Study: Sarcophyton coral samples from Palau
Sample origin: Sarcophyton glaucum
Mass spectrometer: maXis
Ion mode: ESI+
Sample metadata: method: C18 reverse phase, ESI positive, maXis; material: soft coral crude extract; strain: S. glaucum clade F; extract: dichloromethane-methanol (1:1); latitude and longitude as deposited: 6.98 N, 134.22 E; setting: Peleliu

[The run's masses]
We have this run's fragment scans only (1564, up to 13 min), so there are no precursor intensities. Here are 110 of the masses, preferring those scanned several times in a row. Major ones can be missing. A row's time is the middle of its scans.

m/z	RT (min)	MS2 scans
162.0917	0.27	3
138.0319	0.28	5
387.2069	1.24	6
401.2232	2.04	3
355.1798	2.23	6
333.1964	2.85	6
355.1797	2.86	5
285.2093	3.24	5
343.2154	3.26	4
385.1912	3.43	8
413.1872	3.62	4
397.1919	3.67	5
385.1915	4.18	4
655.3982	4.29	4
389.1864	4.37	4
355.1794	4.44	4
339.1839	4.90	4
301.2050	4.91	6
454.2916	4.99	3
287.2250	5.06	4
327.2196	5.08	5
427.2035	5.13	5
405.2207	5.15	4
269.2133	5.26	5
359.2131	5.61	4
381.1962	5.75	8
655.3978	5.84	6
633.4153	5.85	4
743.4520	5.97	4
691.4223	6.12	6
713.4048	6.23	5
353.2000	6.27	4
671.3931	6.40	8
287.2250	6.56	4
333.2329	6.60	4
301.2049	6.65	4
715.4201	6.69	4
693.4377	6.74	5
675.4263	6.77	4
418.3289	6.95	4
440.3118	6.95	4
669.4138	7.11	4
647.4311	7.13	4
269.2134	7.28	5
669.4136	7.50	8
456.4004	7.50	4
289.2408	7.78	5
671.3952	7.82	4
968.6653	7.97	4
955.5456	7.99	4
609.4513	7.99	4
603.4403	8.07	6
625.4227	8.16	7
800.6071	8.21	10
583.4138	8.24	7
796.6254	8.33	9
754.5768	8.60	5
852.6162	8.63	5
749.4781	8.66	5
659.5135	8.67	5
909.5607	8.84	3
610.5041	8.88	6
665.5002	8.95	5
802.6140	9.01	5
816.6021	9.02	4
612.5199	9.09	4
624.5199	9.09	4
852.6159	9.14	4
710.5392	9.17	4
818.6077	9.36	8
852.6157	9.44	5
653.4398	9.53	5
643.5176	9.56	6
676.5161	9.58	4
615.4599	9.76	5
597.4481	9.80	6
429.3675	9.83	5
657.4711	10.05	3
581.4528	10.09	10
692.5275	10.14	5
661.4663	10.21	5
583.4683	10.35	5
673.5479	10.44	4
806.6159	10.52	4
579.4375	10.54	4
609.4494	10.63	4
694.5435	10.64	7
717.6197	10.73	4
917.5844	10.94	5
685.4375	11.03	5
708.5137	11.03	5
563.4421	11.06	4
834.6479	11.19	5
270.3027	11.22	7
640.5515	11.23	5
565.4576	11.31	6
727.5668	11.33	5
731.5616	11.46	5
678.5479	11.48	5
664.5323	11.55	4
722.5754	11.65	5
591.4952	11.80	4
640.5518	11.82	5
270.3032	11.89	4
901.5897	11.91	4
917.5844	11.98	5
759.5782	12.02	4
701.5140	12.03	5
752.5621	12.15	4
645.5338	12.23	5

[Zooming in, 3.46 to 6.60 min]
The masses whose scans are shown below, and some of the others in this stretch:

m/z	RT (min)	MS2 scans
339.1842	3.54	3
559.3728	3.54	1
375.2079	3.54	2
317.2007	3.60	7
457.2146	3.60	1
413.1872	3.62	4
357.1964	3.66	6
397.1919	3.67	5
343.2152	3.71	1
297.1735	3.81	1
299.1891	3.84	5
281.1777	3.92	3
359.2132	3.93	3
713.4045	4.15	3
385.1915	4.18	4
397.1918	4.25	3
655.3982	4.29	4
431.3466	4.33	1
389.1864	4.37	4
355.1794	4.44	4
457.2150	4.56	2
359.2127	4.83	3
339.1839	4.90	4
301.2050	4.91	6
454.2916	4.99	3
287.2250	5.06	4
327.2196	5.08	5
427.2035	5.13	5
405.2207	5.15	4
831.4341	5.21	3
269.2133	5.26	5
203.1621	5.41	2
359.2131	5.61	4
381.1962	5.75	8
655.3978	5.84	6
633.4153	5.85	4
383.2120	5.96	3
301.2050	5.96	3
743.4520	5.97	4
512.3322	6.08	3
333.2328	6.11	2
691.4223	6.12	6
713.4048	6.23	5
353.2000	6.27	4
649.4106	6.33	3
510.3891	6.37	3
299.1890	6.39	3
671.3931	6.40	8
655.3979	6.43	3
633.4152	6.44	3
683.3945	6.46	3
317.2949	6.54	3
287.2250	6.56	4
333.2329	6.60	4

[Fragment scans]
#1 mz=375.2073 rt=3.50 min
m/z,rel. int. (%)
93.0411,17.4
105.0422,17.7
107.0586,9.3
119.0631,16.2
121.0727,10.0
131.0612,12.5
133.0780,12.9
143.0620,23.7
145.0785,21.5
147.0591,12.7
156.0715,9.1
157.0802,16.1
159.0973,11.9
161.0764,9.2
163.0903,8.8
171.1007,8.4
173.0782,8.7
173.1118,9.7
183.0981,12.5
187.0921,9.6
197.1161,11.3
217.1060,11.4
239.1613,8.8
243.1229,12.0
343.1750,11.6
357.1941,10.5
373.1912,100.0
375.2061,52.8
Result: Tentative composition C24H27N2O2+.

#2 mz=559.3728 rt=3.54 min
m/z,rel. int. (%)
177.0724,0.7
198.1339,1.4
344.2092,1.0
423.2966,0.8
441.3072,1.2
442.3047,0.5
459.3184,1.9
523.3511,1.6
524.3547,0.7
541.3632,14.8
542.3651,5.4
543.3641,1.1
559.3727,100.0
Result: Tentative composition C32H51N2O6+.
Chance of each structure for C32H50N2O6 [M+H]+: 12% CC1CC(C)CC(C)C(O)C(C#N)=CC=CCC(C2CCCC2C(=O)N2CCOCC2)OC(=O)CC(O)C(C)C1; 4% CC1(C)CC(C(CC(=O)O)NC(=O)CON=C2C=C3CCC4C(CCC5(C)C4CCC5(C)O)C3(C)CC2)CCO1; 84% none of these
Peak formulas, by exact mass: 541.3632 C32H49N2O5+ loss of H2O; 559.3727 C32H51N2O6+ precursor

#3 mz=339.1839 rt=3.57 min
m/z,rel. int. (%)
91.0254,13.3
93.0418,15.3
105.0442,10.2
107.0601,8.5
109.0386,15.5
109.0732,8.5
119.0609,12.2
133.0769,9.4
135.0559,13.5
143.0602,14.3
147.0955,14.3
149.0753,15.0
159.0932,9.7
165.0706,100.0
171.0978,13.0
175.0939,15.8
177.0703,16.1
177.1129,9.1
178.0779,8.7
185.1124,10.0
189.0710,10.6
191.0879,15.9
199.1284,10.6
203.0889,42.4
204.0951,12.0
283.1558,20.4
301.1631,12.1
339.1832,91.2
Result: Fragments with one fitting formula: 143.0602 C9H7N2+, 119.0609 C7H7N2+, 107.0601 C6H7N2+, 105.0442 C6H5N2+.

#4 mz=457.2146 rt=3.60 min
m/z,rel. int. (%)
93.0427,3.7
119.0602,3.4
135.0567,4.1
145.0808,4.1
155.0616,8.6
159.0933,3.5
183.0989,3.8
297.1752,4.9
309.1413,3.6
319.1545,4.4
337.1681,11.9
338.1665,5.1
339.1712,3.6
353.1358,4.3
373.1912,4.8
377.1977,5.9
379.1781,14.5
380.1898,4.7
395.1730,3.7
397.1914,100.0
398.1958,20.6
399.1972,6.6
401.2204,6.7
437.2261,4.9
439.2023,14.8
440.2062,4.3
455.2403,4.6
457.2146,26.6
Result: Mass differences fit H2O to 439.2023, C2H4O2 to 397.1914. Ranked ion formulas (unconfirmed): C25H30FN2O5+, score 0.27.

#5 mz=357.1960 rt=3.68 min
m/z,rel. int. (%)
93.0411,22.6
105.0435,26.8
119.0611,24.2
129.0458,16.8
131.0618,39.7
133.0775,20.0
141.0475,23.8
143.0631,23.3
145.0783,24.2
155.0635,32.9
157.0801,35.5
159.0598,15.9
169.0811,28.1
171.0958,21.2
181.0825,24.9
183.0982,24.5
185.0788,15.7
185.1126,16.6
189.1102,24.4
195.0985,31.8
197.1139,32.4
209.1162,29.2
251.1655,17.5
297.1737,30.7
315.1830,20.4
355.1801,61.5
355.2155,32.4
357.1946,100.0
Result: Mass differences fit C2H4O2 to 297.1737.

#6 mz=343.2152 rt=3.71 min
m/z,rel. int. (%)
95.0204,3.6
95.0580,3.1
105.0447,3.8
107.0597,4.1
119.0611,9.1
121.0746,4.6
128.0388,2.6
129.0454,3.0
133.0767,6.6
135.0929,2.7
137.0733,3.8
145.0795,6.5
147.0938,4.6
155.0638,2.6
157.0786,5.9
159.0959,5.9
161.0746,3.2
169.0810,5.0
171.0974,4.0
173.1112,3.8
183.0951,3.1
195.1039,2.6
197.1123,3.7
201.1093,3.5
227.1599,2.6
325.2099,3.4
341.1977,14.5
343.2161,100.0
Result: Fragments with one fitting formula: 105.0447 C6H5N2+.

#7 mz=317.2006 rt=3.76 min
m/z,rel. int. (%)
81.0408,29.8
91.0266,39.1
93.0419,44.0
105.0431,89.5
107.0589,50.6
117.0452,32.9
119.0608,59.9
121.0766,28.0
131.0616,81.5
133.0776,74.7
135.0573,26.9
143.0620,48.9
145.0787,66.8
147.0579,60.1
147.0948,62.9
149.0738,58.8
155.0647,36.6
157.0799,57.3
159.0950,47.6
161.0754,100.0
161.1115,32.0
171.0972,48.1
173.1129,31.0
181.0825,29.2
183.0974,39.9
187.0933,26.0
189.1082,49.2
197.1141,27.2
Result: Fragments with one fitting formula: 119.0608 C7H7N2+, 117.0452 C7H5N2+.

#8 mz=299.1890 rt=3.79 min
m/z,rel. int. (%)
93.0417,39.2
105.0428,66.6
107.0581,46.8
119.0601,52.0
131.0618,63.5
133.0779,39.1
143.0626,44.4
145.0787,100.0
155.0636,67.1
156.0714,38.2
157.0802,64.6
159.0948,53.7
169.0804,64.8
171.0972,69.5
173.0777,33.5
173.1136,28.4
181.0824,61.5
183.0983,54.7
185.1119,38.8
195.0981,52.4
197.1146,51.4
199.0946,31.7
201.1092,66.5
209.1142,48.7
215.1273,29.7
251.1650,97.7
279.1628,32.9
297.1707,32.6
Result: Unknown.

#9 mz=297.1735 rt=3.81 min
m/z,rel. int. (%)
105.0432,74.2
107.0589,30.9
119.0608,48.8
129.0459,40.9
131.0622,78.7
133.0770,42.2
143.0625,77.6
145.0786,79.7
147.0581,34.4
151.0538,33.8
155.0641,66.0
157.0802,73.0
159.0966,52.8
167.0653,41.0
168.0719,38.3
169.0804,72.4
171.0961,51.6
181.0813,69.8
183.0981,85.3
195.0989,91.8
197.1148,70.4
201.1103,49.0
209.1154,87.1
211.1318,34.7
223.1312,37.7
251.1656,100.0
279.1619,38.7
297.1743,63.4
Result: Mass differences fit H2O to 279.1619. Fragments with one fitting formula: 119.0608 C7H7N2+.

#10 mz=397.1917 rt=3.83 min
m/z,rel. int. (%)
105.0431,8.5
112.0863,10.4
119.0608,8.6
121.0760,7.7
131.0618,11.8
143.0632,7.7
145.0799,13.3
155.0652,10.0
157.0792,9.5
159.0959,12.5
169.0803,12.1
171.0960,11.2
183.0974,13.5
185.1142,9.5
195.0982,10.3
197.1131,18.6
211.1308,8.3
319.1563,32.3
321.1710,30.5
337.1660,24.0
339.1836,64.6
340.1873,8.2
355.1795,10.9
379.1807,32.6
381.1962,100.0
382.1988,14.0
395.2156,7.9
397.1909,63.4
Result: Mass differences fit H2O to 379.1807, C2H2O to 355.1795. Fragments with one fitting formula: 121.0760 C7H9N2+, 119.0608 C7H7N2+.

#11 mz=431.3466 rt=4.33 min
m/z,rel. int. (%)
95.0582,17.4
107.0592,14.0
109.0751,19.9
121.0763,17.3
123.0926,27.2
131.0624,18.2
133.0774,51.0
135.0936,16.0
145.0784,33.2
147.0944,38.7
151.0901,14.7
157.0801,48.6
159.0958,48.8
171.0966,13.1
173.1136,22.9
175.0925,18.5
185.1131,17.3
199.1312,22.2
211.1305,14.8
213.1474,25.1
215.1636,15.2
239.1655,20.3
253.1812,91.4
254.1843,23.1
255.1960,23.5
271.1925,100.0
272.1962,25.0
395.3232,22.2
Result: Fragments with one fitting formula: 121.0763 C7H9N2+.

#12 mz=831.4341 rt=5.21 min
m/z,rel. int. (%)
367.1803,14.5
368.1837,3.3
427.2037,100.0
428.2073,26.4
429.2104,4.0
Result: [2M+Na]+ of emblide (C23H32O6); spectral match. COC(=O)C1=CC=C(C(C)C)CCC2=CCCC(C)(OC2=O)C(OC(C)=O)CC1

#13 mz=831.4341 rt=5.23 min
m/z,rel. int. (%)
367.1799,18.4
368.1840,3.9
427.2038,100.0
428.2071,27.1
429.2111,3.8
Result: Putatively emblide (C23H32O6, [2M+Na]+): C1CC(C(=O)OC)=CC=C(C(C)C)CCC2=CCCC(C)(OC2=O)C1OC(C)=O

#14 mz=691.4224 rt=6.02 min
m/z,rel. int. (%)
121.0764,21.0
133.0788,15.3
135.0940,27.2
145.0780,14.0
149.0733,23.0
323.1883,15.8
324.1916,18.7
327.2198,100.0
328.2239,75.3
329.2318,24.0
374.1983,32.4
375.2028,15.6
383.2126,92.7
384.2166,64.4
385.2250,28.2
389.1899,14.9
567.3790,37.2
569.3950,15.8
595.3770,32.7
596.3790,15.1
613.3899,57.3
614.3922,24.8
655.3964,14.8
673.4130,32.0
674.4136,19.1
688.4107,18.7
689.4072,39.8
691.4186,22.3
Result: Ion C35H57ClFN8O3+; neutral C35H56ClFN8O3, RDBE 11; structure open.
Peak formulas, by exact mass: 135.0940 C7H16Cl+; 149.0733 C7H14ClO+; 324.1916 C11H27ClN7O2+; 328.2239 C17H26N7+; 329.2318 C17H27N7+•; 389.1899 C21H27ClFN4+; 567.3790 C29H52ClN6O3+; 569.3950 C29H54ClN6O3+; 655.3964 C35H54ClN7O3+•; 673.4130 C35H55ClFN8O2+ loss of H2O; 691.4186 C35H57ClFN8O3+ precursor

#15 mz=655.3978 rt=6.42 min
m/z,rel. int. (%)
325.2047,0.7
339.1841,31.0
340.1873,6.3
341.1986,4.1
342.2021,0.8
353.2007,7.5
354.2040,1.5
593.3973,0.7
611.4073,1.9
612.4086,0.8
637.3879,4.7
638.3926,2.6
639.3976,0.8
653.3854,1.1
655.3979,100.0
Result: Likely formula C40H56O6 ([M+Na]+, ion C40H56NaO6+).

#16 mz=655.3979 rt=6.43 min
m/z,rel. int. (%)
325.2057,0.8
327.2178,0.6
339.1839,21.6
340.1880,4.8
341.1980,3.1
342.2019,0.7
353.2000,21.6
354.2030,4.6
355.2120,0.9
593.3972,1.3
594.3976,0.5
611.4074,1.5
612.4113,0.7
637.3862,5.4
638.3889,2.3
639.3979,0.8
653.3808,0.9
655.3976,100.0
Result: Likely formula C40H56O6 ([M+Na]+, ion C40H56NaO6+).

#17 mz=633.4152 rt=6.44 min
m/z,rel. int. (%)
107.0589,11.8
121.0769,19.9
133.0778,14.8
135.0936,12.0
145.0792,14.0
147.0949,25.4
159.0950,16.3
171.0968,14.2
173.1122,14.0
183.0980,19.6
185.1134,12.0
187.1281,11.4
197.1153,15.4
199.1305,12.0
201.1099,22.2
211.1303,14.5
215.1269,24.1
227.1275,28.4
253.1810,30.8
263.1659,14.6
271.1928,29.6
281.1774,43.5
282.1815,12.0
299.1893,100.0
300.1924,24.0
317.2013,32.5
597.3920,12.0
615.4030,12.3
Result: Appears at about the same time as scan 15, and together they fit one molecule, C40H56O6, as [M+Na]+ there and [M+H]+ here. The ion is then C40H57O6+.

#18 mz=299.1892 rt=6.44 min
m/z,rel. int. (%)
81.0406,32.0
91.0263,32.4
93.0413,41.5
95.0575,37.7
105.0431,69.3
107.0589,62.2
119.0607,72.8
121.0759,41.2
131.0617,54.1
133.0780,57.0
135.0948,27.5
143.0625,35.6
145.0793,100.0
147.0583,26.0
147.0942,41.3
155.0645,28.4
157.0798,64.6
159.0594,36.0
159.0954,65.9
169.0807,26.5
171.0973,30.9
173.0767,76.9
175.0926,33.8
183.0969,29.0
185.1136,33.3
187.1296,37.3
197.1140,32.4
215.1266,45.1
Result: Fragments with one fitting formula: 121.0759 C7H9N2+.

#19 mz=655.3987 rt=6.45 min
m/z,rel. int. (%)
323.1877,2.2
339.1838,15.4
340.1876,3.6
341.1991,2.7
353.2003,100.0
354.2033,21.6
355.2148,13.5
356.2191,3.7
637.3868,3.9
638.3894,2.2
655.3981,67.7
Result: Likely formula C40H56O6 ([M+Na]+, ion C40H56NaO6+). Some main peaks are unassigned, so the spectrum may be mixed.

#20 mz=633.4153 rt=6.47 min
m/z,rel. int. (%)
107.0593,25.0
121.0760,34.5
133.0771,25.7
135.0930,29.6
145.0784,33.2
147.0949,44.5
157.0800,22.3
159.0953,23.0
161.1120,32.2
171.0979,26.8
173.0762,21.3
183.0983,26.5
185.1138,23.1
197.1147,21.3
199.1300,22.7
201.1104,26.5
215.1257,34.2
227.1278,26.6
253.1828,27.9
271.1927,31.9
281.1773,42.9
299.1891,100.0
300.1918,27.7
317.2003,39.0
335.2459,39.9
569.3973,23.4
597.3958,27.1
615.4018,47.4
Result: Appears at about the same time as scan 15, and together they fit one molecule, C40H56O6, as [M+Na]+ there and [M+H]+ here. That would make the ion C40H57O6+.

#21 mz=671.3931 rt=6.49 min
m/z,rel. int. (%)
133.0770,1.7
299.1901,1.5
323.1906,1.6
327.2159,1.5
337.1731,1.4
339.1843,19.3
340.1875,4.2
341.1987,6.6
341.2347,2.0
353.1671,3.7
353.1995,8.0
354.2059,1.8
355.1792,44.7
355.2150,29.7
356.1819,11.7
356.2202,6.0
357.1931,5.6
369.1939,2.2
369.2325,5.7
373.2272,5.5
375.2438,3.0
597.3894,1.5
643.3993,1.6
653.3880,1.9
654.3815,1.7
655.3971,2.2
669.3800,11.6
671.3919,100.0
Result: Tentative composition C40H56NaO7+. Another ion of the same compound would help confirm this.

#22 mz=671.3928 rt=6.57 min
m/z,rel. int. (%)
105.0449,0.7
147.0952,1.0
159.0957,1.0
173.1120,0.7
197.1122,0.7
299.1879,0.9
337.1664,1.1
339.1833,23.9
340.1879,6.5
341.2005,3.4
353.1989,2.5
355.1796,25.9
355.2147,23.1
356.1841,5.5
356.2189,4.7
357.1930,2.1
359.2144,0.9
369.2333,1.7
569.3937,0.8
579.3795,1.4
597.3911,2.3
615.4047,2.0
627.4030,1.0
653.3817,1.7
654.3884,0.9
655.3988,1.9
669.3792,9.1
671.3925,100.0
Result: Tentative composition C40H56NaO7+. Another ion of the same compound would help confirm this.

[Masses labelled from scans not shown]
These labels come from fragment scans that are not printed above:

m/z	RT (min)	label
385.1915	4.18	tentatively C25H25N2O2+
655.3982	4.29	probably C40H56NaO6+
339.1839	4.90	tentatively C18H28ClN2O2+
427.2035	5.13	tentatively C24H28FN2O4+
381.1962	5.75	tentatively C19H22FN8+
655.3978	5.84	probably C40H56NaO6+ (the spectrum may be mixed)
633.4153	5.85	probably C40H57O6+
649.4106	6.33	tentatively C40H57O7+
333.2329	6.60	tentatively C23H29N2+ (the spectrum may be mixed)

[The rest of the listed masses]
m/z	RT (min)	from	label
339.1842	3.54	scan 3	no label
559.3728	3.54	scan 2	tentatively C32H51N2O6+
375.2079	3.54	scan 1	tentatively C24H27N2O2+
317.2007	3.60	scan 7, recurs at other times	no label (perhaps background, or a peak's tail)
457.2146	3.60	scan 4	no label
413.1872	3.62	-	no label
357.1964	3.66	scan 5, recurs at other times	no label (perhaps background, or a peak's tail)
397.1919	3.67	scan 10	no label
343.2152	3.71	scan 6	no label
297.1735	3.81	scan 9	no label
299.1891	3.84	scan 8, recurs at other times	no label (perhaps background, or a peak's tail)
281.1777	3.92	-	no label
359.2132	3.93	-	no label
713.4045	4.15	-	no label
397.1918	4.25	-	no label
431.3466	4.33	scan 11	no label
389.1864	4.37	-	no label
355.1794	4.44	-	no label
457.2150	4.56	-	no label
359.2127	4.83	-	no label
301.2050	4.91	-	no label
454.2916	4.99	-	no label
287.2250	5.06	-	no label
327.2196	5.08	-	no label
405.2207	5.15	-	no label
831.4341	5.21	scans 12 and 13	putatively emblide, C23H32O6 [2M+Na]+
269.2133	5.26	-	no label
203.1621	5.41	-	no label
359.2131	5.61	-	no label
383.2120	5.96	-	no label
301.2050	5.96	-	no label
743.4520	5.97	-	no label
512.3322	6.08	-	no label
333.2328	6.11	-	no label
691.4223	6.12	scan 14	C35H57ClFN8O3+
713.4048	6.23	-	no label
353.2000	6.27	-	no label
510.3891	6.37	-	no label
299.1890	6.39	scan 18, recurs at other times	no label (perhaps background, or a peak's tail)
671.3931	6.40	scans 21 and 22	tentatively C40H56NaO7+
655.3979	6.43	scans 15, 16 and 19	probably C40H56O6 [M+Na]+
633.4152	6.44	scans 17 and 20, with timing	probably [M+H]+ of the molecule that gives 655.3979 (C40H56O6)
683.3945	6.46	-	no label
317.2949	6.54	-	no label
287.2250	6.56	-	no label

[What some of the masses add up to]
- At 6.43 min, 2 masses probably come from one molecule, C40H56O6: 655.3979 [M+Na]+ and 633.4152 [M+H]+.